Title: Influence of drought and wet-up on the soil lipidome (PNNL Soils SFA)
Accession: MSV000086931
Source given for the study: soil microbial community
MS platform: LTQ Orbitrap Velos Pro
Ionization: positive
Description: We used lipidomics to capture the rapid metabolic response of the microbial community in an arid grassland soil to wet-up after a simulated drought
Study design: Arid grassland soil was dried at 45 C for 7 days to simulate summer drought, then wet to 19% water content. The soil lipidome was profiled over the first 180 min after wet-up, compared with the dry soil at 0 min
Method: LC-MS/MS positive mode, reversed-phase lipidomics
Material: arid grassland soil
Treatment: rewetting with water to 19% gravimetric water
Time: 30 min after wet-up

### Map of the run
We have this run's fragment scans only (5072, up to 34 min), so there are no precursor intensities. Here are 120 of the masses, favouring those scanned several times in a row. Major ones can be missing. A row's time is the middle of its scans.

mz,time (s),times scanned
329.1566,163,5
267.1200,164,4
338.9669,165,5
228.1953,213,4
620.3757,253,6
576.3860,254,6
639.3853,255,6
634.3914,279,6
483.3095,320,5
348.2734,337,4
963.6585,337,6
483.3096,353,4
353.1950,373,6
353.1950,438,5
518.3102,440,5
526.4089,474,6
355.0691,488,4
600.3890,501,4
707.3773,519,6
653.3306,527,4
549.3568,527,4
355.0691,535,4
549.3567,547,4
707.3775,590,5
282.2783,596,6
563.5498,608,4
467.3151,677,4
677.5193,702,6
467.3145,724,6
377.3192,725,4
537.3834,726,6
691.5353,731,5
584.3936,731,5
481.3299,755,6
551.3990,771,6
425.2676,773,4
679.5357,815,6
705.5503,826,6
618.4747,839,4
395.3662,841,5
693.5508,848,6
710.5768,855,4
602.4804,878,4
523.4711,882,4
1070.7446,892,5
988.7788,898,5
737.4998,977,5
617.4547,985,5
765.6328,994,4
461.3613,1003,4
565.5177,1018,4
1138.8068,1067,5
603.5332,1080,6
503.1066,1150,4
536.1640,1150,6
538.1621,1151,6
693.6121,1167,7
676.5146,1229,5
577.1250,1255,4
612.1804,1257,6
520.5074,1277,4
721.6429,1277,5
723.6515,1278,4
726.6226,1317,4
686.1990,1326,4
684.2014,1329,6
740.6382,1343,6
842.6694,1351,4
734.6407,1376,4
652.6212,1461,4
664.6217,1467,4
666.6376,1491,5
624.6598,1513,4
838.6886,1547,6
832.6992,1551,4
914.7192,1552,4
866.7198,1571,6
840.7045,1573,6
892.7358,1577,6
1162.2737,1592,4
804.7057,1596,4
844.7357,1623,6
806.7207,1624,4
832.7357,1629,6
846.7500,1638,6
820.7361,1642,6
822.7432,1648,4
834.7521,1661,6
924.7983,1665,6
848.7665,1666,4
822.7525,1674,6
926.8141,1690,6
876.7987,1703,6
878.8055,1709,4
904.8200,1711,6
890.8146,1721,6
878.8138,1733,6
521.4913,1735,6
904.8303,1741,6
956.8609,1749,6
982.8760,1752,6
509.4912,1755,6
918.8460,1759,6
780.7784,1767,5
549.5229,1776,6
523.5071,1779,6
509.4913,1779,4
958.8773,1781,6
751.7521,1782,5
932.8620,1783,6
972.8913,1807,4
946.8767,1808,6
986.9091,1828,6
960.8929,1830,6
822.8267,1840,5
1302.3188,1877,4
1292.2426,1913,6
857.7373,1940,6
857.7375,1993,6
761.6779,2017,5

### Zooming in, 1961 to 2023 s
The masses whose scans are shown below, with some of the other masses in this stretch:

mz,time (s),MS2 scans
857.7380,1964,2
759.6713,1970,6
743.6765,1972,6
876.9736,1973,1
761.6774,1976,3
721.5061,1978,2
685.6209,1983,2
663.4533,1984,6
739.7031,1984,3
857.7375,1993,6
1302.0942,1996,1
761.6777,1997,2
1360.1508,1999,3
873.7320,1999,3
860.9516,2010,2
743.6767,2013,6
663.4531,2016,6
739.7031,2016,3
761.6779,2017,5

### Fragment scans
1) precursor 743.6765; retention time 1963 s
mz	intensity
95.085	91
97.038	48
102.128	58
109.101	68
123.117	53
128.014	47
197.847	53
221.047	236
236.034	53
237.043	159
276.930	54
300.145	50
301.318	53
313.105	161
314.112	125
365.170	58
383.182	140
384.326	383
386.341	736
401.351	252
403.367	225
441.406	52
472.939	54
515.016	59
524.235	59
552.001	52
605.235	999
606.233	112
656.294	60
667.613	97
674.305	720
Fragments with one fitting formula: 123.117 C9H15+, 109.101 C8H13+, 102.128 C6H16N+, 95.085 C7H11+. No confident formula. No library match.

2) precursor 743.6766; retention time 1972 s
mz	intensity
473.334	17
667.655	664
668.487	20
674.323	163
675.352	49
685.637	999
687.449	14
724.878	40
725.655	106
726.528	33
Ranked ion formulas (unconfirmed): C44H92N2O4P+, score 0.09. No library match.

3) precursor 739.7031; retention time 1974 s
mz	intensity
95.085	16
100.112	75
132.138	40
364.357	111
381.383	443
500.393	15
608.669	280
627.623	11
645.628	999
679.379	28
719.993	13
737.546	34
Ranked ion formulas (unconfirmed): C49H91N2O2+, score 0.59. Assuming C49H91N2O2+: fragment formulas: 645.628 C42H81N2O2+, 608.669 C41H86NO+, 381.383 C24H49N2O+, 364.357 C24H46NO+, 132.138 C7H18NO+, 100.112 C6H14N+. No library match.

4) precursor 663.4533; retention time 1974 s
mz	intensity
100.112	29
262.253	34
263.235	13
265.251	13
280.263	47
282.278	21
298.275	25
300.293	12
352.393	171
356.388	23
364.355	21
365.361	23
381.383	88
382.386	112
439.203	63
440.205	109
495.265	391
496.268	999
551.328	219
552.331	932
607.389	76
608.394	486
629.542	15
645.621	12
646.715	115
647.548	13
Composition C42H64O4P+; not identified further.

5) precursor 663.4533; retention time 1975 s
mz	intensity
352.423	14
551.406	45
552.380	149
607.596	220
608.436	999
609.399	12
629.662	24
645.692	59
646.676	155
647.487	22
Likely Tris(2,4-di-tert-butylphenyl)phosphate, CC(C)(C)c1ccc(OP(=O)(Oc2ccc(C(C)(C)C)cc2C(C)(C)C)Oc2ccc(C(C)(C)C)cc2C(C)(C)C)c(C(C)(C)C)c1 (C42H63O4P, [M+H]+). Likely class: Organic phosphoric acids and derivatives. This scan alone may not settle the call.
Annotated peaks: 608.436 C39H61O3P+•
Ranked candidates for C42H63O4P [M+H]+: Tris(2,4-di-tert-butylphenyl)phosphate, CC(C)(C)c1ccc(OP(=O)(Oc2ccc(C(C)(C)C)cc2C(C)(C)C)Oc2ccc(C(C)(C)C)cc2C(C)(C)C)c(C(C)(C)C)c1, p=0.77 | not listed, p=0.23

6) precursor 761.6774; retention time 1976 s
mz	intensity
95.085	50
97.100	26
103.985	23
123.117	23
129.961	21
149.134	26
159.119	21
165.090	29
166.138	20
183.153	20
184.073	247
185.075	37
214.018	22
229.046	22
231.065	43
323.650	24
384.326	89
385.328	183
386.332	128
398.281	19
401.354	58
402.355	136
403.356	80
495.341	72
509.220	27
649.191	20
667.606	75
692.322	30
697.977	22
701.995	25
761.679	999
Fragments with one fitting formula: 123.117 C9H15+, 97.100 C7H13+, 95.085 C7H11+. No confident formula. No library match.

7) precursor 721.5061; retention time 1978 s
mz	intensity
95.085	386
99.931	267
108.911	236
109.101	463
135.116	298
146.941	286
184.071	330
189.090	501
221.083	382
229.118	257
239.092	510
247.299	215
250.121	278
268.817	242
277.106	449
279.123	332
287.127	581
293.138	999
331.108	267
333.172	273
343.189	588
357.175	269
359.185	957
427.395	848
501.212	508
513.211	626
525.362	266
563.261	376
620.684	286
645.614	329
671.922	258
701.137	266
Fragments with one fitting formula: 135.116 C10H15+, 109.101 C8H13+, 95.085 C7H11+. No confident formula. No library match.

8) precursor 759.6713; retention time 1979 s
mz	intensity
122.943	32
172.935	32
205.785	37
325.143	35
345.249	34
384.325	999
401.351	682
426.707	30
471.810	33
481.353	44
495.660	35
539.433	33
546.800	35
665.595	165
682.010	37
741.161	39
Ranked ion formulas (unconfirmed): C44H92N2O5P+, score 0.13. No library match.

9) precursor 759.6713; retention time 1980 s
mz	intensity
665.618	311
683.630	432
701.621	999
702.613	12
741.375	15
Ranked ion formulas (unconfirmed): C44H92N2O5P+, score 0.11. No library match.

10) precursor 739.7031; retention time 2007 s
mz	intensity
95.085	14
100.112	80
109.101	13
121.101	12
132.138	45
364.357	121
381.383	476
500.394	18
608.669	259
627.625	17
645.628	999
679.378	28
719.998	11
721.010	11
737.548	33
Ranked ion formulas (unconfirmed): C49H91N2O2+, score 0.64. Assuming C49H91N2O2+: assigned product ions: 645.628 C42H81N2O2+, 608.669 C41H86NO+, 381.383 C24H49N2O+, 364.357 C24H46NO+, 132.138 C7H18NO+, 100.112 C6H14N+. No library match.

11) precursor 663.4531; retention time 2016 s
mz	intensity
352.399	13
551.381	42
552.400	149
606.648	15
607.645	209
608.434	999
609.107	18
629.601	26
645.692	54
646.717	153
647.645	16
Likely Tris(2,4-di-tert-butylphenyl)phosphate, CC(C)(C)c1ccc(OP(=O)(Oc2ccc(C(C)(C)C)cc2C(C)(C)C)Oc2ccc(C(C)(C)C)cc2C(C)(C)C)c(C(C)(C)C)c1 (C42H63O4P, [M+H]+). Likely class: Organic phosphoric acids and derivatives. This scan alone may not settle the call.
Annotated peaks: 608.434 C39H61O3P+•
Ranked candidates for C42H63O4P [M+H]+: Tris(2,4-di-tert-butylphenyl)phosphate, CC(C)(C)c1ccc(OP(=O)(Oc2ccc(C(C)(C)C)cc2C(C)(C)C)Oc2ccc(C(C)(C)C)cc2C(C)(C)C)c(C(C)(C)C)c1, p=0.77 | not listed, p=0.23

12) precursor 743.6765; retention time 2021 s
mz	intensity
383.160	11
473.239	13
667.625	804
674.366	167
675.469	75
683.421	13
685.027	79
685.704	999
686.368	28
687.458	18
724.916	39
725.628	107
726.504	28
Best ion formula, uncertain: C49H88N2NaO+. This scan alone may not settle the call. Much of the strong signal is not assigned to this ion.

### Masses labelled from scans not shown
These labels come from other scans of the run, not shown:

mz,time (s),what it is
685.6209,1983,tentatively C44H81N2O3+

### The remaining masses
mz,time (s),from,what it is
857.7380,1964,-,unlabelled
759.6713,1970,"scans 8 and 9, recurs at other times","unlabelled (perhaps background, or a peak's tail)"
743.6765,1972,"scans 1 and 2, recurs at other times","unlabelled (perhaps background, or a peak's tail)"
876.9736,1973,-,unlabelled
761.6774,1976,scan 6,unlabelled
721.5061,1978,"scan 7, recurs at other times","unlabelled (perhaps background, or a peak's tail)"
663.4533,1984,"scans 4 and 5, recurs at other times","likely Tris(2,4-di-tert-butylphenyl)phosphate, C42H63O4P [M+H]+, usually a lab contaminant (perhaps background, or a peak's tail)"
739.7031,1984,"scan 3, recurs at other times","unlabelled (perhaps background, or a peak's tail)"
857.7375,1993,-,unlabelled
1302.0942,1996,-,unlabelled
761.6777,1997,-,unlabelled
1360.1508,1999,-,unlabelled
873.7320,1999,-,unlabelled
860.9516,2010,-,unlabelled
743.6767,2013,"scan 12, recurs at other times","tentatively C49H88N2NaO+ (the spectrum may be mixed) (perhaps background, or a peak's tail)"
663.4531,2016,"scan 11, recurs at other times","likely Tris(2,4-di-tert-butylphenyl)phosphate, C42H63O4P [M+H]+, usually a lab contaminant (perhaps background, or a peak's tail)"
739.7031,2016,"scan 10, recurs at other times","unlabelled (perhaps background, or a peak's tail)"
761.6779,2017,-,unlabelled